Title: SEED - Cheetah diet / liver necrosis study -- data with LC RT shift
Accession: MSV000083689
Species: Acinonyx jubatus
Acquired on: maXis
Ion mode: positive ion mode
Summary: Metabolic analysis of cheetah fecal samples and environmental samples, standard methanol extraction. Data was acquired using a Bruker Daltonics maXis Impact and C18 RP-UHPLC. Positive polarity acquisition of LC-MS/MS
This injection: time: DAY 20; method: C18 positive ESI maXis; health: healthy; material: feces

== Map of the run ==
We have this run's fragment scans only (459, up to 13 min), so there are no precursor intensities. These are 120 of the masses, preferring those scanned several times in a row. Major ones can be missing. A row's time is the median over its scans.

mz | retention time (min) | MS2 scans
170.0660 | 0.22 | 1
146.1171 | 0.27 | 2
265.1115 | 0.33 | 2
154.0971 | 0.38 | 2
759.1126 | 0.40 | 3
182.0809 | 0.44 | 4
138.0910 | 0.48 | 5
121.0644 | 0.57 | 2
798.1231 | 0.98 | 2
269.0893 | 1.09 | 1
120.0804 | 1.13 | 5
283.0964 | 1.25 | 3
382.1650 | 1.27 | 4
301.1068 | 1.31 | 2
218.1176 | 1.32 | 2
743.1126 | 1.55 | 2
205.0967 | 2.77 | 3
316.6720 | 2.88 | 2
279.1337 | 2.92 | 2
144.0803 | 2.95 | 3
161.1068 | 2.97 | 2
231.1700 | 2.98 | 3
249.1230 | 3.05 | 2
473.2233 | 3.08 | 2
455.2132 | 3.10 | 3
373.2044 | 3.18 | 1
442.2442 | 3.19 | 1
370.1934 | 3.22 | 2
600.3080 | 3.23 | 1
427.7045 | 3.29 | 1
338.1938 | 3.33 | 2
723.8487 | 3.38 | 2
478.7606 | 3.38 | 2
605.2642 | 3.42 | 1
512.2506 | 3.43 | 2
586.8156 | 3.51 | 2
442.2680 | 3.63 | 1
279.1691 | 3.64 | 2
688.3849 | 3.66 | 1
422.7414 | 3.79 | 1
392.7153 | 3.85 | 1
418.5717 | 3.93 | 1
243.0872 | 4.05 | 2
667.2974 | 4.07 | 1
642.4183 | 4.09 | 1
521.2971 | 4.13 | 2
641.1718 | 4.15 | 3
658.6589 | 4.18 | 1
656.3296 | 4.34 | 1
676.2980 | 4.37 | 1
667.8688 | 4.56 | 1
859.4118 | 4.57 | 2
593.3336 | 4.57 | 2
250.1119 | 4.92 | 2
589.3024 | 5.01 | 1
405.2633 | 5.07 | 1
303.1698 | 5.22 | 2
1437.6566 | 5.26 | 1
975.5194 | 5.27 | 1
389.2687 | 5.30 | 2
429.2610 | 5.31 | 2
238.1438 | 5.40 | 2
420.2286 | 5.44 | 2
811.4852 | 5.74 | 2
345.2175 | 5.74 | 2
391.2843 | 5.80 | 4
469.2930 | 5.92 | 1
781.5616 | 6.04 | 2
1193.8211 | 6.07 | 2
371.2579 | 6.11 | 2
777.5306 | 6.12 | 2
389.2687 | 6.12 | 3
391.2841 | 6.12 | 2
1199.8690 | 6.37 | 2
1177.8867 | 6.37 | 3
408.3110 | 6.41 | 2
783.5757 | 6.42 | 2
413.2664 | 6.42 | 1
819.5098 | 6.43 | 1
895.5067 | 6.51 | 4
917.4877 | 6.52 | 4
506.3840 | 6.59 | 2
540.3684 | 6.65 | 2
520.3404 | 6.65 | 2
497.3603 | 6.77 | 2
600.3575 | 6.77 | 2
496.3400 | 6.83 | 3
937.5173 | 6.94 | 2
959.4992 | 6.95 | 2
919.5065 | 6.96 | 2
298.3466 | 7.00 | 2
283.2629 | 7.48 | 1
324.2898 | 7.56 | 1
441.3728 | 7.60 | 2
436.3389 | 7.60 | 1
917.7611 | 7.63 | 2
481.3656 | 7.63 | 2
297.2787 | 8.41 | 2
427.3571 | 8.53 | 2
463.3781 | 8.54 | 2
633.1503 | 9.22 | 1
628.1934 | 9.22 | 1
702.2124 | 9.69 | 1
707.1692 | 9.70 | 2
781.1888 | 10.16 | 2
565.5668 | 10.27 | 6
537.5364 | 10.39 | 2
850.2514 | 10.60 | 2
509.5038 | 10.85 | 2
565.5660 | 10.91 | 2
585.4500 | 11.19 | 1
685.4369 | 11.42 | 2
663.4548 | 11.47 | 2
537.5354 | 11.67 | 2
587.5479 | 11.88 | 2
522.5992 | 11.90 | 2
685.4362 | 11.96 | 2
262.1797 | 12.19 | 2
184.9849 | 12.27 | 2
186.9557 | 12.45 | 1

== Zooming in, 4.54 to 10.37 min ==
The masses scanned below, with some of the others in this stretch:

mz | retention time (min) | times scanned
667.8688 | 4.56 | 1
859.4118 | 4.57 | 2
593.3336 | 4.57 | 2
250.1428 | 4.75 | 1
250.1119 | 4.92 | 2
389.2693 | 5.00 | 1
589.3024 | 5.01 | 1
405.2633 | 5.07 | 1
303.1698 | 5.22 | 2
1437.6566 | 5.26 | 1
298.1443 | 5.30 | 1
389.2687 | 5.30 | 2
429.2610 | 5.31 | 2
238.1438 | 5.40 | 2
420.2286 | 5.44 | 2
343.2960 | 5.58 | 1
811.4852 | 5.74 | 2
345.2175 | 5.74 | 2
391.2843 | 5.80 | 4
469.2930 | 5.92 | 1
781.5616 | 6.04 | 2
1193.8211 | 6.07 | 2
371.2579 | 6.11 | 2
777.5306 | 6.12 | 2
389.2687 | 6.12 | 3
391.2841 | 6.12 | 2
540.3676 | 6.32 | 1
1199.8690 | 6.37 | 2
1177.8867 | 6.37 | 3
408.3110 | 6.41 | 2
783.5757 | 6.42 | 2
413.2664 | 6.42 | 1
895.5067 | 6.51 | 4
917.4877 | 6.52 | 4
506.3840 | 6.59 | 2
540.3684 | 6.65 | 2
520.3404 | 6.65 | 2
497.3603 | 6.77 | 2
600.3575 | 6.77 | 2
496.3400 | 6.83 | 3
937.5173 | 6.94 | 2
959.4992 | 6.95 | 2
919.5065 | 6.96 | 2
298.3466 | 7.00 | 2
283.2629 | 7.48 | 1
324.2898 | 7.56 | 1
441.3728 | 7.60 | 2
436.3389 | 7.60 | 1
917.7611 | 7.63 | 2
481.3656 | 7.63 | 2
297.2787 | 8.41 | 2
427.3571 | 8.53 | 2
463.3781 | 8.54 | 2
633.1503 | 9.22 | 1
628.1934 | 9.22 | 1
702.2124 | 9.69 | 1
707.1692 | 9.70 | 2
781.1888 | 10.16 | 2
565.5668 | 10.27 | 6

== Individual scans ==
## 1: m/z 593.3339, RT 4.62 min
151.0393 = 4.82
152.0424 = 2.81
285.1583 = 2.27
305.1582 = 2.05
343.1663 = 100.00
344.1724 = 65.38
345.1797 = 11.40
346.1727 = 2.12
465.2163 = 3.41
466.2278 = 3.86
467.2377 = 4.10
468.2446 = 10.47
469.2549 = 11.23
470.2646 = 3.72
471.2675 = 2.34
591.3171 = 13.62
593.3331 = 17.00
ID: Likely formula C33H44N4O6 ([M+H]+, ion C33H45N4O6+).
Annotated peaks: 151.0393 C8H7O3+; 344.1724 C19H24N2O4+•; 345.1797 C19H25N2O4+; 469.2549 C28H37O6+; 593.3331 C33H45N4O6+ (precursor)
Candidates for C33H44N4O6 [M+H]+, with the chance of each: CCC1=C(C)C(=O)NC1CC1=NC(=Cc2[nH]c(CC3NC(=O)C(CC)C3C)c(C)c2CCC(=O)O)C(CCC(=O)O)=C1C (in silico) 12%; CCC=C(C)C(Cc1[nH]c(C=C2N=C(CC3NC(=O)C(C)=C3CC)C(C)=C2CCC(=O)O)c(CCC(=O)O)c1C)NC=O 4%; not listed 84%

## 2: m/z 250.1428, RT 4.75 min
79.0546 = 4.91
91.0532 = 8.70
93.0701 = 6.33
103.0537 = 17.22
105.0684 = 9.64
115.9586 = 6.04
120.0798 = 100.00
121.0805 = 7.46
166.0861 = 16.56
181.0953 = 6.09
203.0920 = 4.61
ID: Ion formula C14H20NO3+; adduct and structure open.
Annotated peaks: 79.0546 C6H7+; 91.0532 C7H7+; 93.0701 C7H9+; 103.0537 C8H7+; 120.0798 C8H10N+; 166.0861 C9H12NO2+

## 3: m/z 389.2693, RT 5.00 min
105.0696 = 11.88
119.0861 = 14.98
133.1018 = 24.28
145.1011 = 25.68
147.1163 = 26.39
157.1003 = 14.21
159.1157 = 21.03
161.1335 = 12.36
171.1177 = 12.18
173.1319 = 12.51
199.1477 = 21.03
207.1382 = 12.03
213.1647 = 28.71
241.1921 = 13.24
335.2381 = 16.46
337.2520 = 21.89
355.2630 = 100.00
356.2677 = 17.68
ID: Ion formula C24H37O4+; adduct and structure open.

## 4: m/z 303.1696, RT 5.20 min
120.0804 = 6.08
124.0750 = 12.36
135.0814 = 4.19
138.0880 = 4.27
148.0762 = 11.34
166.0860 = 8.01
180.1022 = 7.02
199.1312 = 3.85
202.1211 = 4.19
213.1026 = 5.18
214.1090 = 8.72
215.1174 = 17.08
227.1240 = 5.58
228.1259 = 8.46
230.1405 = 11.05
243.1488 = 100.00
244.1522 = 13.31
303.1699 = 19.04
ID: [M+H]+ of C17H22N2O3; a weak lead is CCC1=C(C)C(=O)NC1=Cc1[nH]c(C)c(CCC(=O)O)c1C or something close to it. Class: Tetrapyrroles and derivatives.
Annotated peaks: 120.0804 C8H10N+; 124.0750 C7H10NO+; 148.0762 C9H10NO+; 166.0860 C9H12NO2+; 180.1022 C10H14NO2+; 202.1211 C13H16NO+; 213.1026 C13H13N2O+; 215.1174 C13H15N2O+; 230.1405 C14H18N2O+•; 243.1488 C15H19N2O+; 303.1699 C17H23N2O3+ (precursor)
Candidates for C17H22N2O3 [M+H]+, with the chance of each: CCC1=C(C)C(=O)NC1=Cc1[nH]c(C)c(CCC(=O)O)c1C 20%; CCC1=C(CC)C(=Cc2[nH]cc(CCC(=O)O)c2C)NC1=O 4%; CCC1=C(C)C(=O)NC1=Cc1cc(C)c(CCCC(=O)O)[nH]1 3%; not listed 73%

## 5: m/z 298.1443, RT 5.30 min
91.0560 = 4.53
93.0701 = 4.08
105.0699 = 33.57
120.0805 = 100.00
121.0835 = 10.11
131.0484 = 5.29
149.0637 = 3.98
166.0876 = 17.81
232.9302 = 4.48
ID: Likely formula C18H19NO3 ([M+H]+, ion C18H20NO3+).
Annotated peaks: 93.0701 C7H9+; 105.0699 C8H9+; 120.0805 C8H10N+; 131.0484 C9H7O+

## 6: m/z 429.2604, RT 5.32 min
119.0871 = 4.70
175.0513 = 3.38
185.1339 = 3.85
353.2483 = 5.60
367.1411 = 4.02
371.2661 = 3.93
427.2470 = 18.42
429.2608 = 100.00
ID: Ion formula C24H38NaO5+; adduct and structure open. This scan alone may not settle the call.

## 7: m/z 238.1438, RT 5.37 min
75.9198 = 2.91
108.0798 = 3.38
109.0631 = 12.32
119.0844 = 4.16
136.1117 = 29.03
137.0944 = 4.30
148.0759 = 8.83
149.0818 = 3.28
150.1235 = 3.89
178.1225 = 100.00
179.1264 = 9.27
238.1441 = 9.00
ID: Likely formula C13H19NO3 ([M+H]+, ion C13H20NO3+).
Annotated peaks: 119.0844 C9H11+; 136.1117 C9H14N+; 148.0759 C9H10NO+; 178.1225 C11H16NO+; 238.1441 C13H20NO3+ (precursor)

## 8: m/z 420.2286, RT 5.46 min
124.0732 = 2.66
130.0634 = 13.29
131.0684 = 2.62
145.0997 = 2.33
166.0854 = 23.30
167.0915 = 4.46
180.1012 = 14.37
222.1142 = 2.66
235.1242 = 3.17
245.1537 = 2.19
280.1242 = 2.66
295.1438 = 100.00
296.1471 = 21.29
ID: Best ion formula, uncertain: C25H30N3O3+.
Annotated peaks: 166.0854 C9H12NO2+; 180.1012 C10H14NO2+; 295.1438 C18H19N2O2+

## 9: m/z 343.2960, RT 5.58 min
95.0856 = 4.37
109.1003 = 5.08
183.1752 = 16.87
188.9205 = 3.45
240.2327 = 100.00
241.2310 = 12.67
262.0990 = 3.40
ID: Ion formula C19H39N2O3+; adduct and structure open. Class: Carboxylic acids and derivatives.
Annotated peaks: 95.0856 C7H11+; 109.1003 C8H13+; 240.2327 C15H30NO+

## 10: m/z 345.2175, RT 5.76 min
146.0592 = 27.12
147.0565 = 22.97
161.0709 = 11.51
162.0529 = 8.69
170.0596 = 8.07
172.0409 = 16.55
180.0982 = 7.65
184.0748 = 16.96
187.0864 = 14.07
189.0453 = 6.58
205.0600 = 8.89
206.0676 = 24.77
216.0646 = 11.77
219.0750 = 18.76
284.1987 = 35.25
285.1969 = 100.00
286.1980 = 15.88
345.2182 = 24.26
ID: Likely formula C20H28N2O3 ([M+H]+, ion C20H29N2O3+).
Annotated peaks: 146.0592 C9H8NO+; 161.0709 C9H9N2O+; 170.0596 C11H8NO+; 184.0748 C12H10NO+; 187.0864 C11H11N2O+; 205.0600 C10H9N2O3+; 206.0676 C10H10N2O3+•; 216.0646 C12H10NO3+; 219.0750 C11H11N2O3+; 284.1987 C19H26NO+; 285.1969 C18H25N2O+; 345.2182 C20H29N2O3+ (precursor)

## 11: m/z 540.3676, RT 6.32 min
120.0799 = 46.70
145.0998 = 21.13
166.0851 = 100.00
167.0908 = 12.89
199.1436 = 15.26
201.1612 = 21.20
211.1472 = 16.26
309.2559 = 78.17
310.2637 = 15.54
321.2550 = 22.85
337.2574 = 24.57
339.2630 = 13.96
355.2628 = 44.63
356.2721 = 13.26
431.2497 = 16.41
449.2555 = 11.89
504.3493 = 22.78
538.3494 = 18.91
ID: Likely formula C33H49NO5 ([M+H]+, ion C33H50NO5+).
Annotated peaks: 120.0799 C8H10N+; 145.0998 C11H13+; 166.0851 C9H12NO2+; 211.1472 C16H19+; 309.2559 C23H33+; 310.2637 C23H34+•; 321.2550 C24H33+; 355.2628 C24H35O2+; 356.2721 C24H36O2+•
Candidates for C33H49NO5 [M+H]+, with the chance of each: Phe-DCA, CC(CCC(=O)NC(Cc1ccccc1)C(=O)O)C1CCC2C3CCC4CC(O)CCC4(C)C3CC(O)C12C 27%; not listed 73%

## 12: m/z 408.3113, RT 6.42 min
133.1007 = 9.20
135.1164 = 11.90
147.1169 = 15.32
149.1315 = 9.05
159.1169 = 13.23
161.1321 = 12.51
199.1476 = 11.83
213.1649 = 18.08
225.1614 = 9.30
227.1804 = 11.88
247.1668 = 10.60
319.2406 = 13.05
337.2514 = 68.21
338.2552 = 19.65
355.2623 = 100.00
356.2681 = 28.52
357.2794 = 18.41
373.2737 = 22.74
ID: [M+NH4]+ of C24H38O4; a weak lead is 7alpha-hydroxy-3-oxo-5beta-cholan-24-oate, CC(CCC(=O)O)C1CCC2C3C(O)CC4CC(=O)CCC4(C)C3CCC12C or something close to it.
Annotated peaks: 133.1007 C10H13+; 135.1164 C10H15+; 147.1169 C11H15+; 149.1315 C11H17+; 159.1169 C12H15+; 161.1321 C12H17+; 199.1476 C15H19+; 319.2406 C24H31+; 337.2514 C24H33O+; 355.2623 C24H35O2+; 373.2737 C24H37O3+
Candidates for C24H38O4 [M+NH4]+, with the chance of each: 7alpha-hydroxy-3-oxo-5beta-cholan-24-oate, CC(CCC(=O)O)C1CCC2C3C(O)CC4CC(=O)CCC4(C)C3CCC12C 40%; 12alpha-hydroxy-3-oxo-5beta-cholan-24-oate, CC(CCC(=O)O)C1CCC2C3CCC4CC(=O)CCC4(C)C3CC(O)C12C 24%; 3beta-Hydroxy-11-oxo-5beta-cholan-24-oic Acid, CC(CCC(=O)O)C1CCC2C3CCC4CC(O)CCC4(C)C3C(=O)CC12C 6%; CC(CCC(=O)O)C1CCC2C3CC(=O)C4CC(O)CCC4(C)C3CCC12C 5%; not listed 25%

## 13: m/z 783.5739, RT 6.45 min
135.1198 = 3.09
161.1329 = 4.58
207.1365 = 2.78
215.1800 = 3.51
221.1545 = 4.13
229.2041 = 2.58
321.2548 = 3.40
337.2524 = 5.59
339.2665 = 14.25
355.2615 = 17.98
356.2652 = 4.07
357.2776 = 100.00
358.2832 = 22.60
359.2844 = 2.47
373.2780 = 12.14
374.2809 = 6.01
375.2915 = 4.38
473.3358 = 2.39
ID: [M+H]+ of C48H78O8; a weak lead is CC(CCC(=O)O)C1CCC2C3C(O)CC4CC(OC(=O)CCC(C)C5CCC6C7C(O)CC8CC(O)CCC8(C)C7CC(O)C56C)CCC4(C)C3CCC12C or something close to it.
Annotated peaks: 161.1329 C12H17+; 337.2524 C24H33O+; 339.2665 C24H35O+; 355.2615 C24H35O2+; 357.2776 C24H37O2+
Candidates for C48H78O8 [M+H]+, with the chance of each: CC(CCC(=O)O)C1CCC2C3C(O)CC4CC(OC(=O)CCC(C)C5CCC6C7C(O)CC8CC(O)CCC8(C)C7CC(O)C56C)CCC4(C)C3CCC12C 38%; CC(CCC(=O)OC1CCC2(C)C(C1)CC(O)C1C2CC(O)C2(C)C(C(C)CCC(=O)O)CCC12)C1CCC2C3CCC4CC(O)CCC4(C)C3CC(O)C12C 10%; CC(CCC(=O)OC1CCC2(C)C(C1)CC(O)C1C2CC(O)C2(C)C(C(C)CCC(=O)O)CCC12)C1CCC2C3C(O)CC4CC(O)CCC4(C)C3CCC12C 7%; not listed 45%

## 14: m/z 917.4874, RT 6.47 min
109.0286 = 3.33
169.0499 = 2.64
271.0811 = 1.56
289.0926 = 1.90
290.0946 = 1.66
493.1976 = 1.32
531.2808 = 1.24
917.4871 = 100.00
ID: Best ion formula, uncertain: C47H74NaO16+. This scan alone may not settle the call.
Annotated peaks: 109.0286 C6H5O2+; 169.0499 C8H9O4+; 271.0811 C12H15O7+; 289.0926 C12H17O8+; 531.2808 C26H43O11+; 917.4871 C47H74NaO16+ (precursor)

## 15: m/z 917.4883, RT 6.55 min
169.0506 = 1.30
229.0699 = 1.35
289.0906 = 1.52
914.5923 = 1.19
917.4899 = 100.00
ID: Best ion formula, uncertain: C47H74NaO16+. This scan alone may not settle the call.
Annotated peaks: 229.0699 C10H13O6+; 289.0906 C12H17O8+; 917.4899 C47H74NaO16+ (precursor)

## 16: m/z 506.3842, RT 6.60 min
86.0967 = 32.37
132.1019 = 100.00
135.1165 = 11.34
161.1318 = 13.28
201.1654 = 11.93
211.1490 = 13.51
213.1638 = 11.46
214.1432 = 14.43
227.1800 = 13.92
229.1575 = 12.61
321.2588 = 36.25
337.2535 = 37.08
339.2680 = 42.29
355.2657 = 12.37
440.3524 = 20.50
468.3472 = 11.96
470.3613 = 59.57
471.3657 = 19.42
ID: [M+H]+ of C30H51NO5; probably leucinodeoxycholic acid, CC(C)CC(NC(=O)CCC(C)C1CCC2C3CCC4CC(O)CCC4(C)C3CC(O)C12C)C(=O)O or a near isomer.
Annotated peaks: 86.0967 C5H12N+; 132.1019 C6H14NO2+; 135.1165 C10H15+; 161.1318 C12H17+; 213.1638 C16H21+; 214.1432 C11H20NO3+; 227.1800 C17H23+; 229.1575 C16H21O+; 440.3524 C29H46NO2+; 470.3613 C30H48NO3+

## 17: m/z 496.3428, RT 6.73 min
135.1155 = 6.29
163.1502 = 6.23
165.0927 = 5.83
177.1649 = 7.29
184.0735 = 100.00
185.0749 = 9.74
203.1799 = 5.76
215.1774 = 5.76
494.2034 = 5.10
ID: Best ion formula, uncertain: C24H51NO7P+. This scan alone may not settle the call.
Annotated peaks: 135.1155 C10H15+; 184.0735 C5H15NO4P+; 203.1799 C15H23+; 215.1774 C16H23+

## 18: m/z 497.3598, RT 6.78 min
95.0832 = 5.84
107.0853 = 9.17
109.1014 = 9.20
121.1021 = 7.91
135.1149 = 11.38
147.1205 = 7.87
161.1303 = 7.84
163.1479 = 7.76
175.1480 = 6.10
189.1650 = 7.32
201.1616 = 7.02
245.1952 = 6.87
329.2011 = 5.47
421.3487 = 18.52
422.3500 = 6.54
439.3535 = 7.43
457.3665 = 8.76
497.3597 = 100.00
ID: Best ion formula, uncertain: C32H49O4+. This scan alone may not settle the call.

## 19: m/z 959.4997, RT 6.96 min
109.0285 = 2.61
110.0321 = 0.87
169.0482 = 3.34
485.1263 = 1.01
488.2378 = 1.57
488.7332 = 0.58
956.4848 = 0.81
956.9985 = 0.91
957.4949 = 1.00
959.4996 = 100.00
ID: Likely formula C49H76O17 ([M+Na]+, ion C49H76NaO17+). This ion alone may not settle the call.
Annotated peaks: 109.0285 C6H5O2+; 169.0482 C8H9O4+

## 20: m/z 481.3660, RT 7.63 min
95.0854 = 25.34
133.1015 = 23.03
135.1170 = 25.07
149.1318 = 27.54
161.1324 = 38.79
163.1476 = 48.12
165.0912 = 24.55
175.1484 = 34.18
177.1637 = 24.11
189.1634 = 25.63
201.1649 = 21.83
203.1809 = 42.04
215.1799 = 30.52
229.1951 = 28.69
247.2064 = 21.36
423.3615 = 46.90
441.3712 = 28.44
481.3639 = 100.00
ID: Likely formula C30H50O3 ([M+Na]+, ion C30H50NaO3+).
Annotated peaks: 95.0854 C7H11+; 133.1015 C10H13+; 135.1170 C10H15+; 149.1318 C11H17+; 161.1324 C12H17+; 163.1476 C12H19+; 165.0912 C10H13O2+; 175.1484 C13H19+; 177.1637 C13H21+; 189.1634 C14H21+; 215.1799 C16H23+; 229.1951 C17H25+; 247.2064 C17H27O+; 423.3615 C30H47O+; 481.3639 C30H50NaO3+ (precursor)

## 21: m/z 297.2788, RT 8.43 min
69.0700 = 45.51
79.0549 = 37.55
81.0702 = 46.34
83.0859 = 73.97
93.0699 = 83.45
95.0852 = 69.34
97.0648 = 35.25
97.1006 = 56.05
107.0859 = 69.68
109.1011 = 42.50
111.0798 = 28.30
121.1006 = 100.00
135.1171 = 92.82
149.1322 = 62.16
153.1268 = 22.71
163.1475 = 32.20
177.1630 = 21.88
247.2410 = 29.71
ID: Likely formula C19H36O2 ([M+H]+, ion C19H37O2+).
Annotated peaks: 69.0700 C5H9+; 79.0549 C6H7+; 81.0702 C6H9+; 83.0859 C6H11+; 93.0699 C7H9+; 95.0852 C7H11+; 97.0648 C6H9O+; 97.1006 C7H13+; 107.0859 C8H11+; 109.1011 C8H13+; 111.0798 C7H11O+; 121.1006 C9H13+; 135.1171 C10H15+; 149.1322 C11H17+; 153.1268 C10H17O+; 163.1475 C12H19+; 247.2410 C18H31+

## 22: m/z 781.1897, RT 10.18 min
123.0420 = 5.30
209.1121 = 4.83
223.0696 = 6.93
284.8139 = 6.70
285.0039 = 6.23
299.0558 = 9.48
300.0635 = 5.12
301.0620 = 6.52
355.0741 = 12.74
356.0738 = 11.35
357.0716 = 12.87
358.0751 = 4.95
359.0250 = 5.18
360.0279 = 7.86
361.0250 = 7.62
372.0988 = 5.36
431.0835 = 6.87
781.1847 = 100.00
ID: Likely siloxane background ion.

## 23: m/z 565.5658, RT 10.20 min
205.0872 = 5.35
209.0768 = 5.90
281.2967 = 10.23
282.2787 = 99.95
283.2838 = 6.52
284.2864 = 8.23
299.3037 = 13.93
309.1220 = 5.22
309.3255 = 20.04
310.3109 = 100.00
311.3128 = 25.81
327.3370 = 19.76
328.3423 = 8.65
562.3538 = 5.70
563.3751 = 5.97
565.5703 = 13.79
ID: [M+H]+ of C36H72N2O2; probably N-[2-(hexadecanoylamino)ethyl]octadecanamide, CCCCCCCCCCCCCCCCCC(=O)NCCNC(=O)CCCCCCCCCCCCCCC or a near isomer. Class: Fatty Acyls.
Annotated peaks: 282.2787 C18H36NO+; 299.3037 C18H39N2O+; 309.3255 C20H41N2+; 310.3109 C20H40NO+; 327.3370 C20H43N2O+; 565.5703 C36H73N2O2+ (precursor)

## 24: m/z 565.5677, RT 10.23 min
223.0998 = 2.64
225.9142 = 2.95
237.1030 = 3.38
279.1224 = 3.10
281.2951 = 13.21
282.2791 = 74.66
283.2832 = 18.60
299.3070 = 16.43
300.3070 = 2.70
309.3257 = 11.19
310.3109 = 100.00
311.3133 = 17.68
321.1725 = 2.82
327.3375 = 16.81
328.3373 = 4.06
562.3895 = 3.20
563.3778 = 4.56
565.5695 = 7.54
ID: [M+H]+ of C36H72N2O2; probably N-[2-(hexadecanoylamino)ethyl]octadecanamide, CCCCCCCCCCCCCCCCCC(=O)NCCNC(=O)CCCCCCCCCCCCCCC or a near isomer.
Annotated peaks: 281.2951 C18H37N2+; 282.2791 C18H36NO+; 309.3257 C20H41N2+; 310.3109 C20H40NO+; 327.3375 C20H43N2O+; 565.5695 C36H73N2O2+ (precursor)

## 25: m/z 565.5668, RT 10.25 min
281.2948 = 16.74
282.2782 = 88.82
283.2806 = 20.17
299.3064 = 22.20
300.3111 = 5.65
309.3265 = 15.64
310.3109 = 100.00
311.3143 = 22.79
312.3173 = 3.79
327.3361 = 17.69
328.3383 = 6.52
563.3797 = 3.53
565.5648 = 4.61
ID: [M+H]+ of C36H72N2O2; probably N-[2-(hexadecanoylamino)ethyl]octadecanamide, CCCCCCCCCCCCCCCCCC(=O)NCCNC(=O)CCCCCCCCCCCCCCC or a near isomer. Class: Fatty Acyls.
Annotated peaks: 281.2948 C18H37N2+; 282.2782 C18H36NO+; 299.3064 C18H39N2O+; 309.3265 C20H41N2+; 310.3109 C20H40NO+; 327.3361 C20H43N2O+; 565.5648 C36H73N2O2+ (precursor)

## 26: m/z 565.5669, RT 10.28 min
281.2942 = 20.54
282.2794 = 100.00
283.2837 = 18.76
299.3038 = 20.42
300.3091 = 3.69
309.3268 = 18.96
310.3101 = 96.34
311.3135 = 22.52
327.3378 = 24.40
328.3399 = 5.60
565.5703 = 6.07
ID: [M+H]+ of C36H72N2O2; probably N-[2-(hexadecanoylamino)ethyl]octadecanamide, CCCCCCCCCCCCCCCCCC(=O)NCCNC(=O)CCCCCCCCCCCCCCC or a near isomer.
Annotated peaks: 281.2942 C18H37N2+; 282.2794 C18H36NO+; 299.3038 C18H39N2O+; 309.3268 C20H41N2+; 310.3101 C20H40NO+; 327.3378 C20H43N2O+; 565.5703 C36H73N2O2+ (precursor)

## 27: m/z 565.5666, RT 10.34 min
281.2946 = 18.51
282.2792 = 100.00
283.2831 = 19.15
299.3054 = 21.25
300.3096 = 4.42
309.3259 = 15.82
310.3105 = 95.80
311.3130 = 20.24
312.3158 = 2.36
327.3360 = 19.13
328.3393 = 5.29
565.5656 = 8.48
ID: [M+H]+ of C36H72N2O2; probably N-[2-(hexadecanoylamino)ethyl]octadecanamide, CCCCCCCCCCCCCCCCCC(=O)NCCNC(=O)CCCCCCCCCCCCCCC or a near isomer.
Annotated peaks: 281.2946 C18H37N2+; 282.2792 C18H36NO+; 299.3054 C18H39N2O+; 309.3259 C20H41N2+; 310.3105 C20H40NO+; 327.3360 C20H43N2O+; 565.5656 C36H73N2O2+ (precursor)

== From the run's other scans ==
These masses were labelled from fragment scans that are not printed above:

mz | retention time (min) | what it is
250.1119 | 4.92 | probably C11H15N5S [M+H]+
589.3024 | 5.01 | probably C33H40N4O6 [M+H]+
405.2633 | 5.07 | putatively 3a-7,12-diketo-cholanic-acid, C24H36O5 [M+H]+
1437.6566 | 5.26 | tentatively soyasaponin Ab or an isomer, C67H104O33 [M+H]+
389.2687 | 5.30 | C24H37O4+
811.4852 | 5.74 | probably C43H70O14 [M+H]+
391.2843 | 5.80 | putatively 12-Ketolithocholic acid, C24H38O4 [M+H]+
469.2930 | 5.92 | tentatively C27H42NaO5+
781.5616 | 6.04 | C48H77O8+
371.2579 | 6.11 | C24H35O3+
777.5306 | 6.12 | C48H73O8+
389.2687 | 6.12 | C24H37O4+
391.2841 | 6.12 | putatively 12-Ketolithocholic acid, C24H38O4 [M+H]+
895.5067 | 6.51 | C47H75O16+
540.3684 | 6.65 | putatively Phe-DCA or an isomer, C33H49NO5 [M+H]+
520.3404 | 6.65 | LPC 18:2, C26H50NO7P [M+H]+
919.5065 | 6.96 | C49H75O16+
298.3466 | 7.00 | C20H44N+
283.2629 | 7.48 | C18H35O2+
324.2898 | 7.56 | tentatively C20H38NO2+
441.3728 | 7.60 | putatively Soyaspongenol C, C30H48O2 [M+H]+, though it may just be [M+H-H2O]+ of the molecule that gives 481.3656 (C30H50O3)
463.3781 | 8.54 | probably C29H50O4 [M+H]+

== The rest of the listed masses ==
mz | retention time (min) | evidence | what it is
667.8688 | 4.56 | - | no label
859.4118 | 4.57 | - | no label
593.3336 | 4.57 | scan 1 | probably C33H44N4O6 [M+H]+
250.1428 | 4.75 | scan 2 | C14H20NO3+
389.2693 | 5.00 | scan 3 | probably C24H37O4+
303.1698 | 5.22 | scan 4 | tentatively CCC1=C(C)C(=O)NC1=Cc1[nH]c(C)c(CCC(=O)O)c1C or an isomer, C17H22N2O3 [M+H]+
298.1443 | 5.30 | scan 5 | probably C18H19NO3 [M+H]+
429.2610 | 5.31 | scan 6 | probably C24H38NaO5+
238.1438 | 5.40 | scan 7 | probably C13H19NO3 [M+H]+
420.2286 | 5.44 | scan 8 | tentatively C25H30N3O3+
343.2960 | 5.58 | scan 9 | C19H39N2O3+
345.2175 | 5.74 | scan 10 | probably C20H28N2O3 [M+H]+
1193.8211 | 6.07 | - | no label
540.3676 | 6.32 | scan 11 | probably C33H49NO5 [M+H]+
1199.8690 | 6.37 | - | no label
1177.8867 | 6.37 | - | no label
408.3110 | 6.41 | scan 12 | tentatively 7alpha-hydroxy-3-oxo-5beta-cholan-24-oate or an isomer, C24H38O4 [M+NH4]+
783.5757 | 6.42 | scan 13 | tentatively CC(CCC(=O)O)C1CCC2C3C(O)CC4CC(OC(=O)CCC(C)C5CCC6C7C(O)CC8CC(O)CCC8(C)C7CC(O)C56C)CCC4(C)C3CCC12C or an isomer, C48H78O8 [M+H]+
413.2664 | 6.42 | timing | probably [M+Na]+ of the molecule that gives 408.3110 (tentatively 7alpha-hydroxy-3-oxo-5beta-cholan-24-oate or an isomer)
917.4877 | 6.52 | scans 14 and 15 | tentatively C47H74NaO16+
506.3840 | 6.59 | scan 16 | likely leucinodeoxycholic acid or an isomer, C30H51NO5 [M+H]+
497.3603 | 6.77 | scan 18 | tentatively C32H49O4+
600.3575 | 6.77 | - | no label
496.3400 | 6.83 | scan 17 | tentatively C24H51NO7P+
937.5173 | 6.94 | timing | probably [M+H]+ of the molecule that gives 959.4992 (C49H76O17)
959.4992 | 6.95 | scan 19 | probably C49H76O17 [M+Na]+
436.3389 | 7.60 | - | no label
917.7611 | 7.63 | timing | probably [2M+H]+ of the molecule that gives 481.3656 (C30H50O3)
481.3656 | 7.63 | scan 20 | probably C30H50O3 [M+Na]+
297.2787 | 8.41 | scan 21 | probably C19H36O2 [M+H]+
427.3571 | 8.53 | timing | probably [M+H-2H2O]+ of the molecule that gives 463.3781 (C29H50O4)
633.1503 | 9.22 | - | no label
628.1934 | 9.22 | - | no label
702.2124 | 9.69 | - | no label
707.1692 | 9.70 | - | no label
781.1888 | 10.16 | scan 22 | probably a siloxane background ion
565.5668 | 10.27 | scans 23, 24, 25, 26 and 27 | likely N-[2-(hexadecanoylamino)ethyl]octadecanamide or an isomer, C36H72N2O2 [M+H]+, usually a lab contaminant

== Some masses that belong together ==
- At 6.41 min, 2 masses probably come from one molecule, tentatively 7alpha-hydroxy-3-oxo-5beta-cholan-24-oate or an isomer (C24H38O4): 408.3110 [M+NH4]+ and 413.2664 [M+Na]+.
- At 6.95 min, 2 masses probably come from one molecule, C49H76O17: 959.4992 [M+Na]+ and 937.5173 [M+H]+.
- At 7.63 min, 2 masses probably come from one molecule, C30H50O3: 481.3656 [M+Na]+ and 917.7611 [2M+H]+.
- At 8.54 min, 2 masses probably come from one molecule, C29H50O4: 463.3781 [M+H]+ and 427.3571 [M+H-2H2O]+.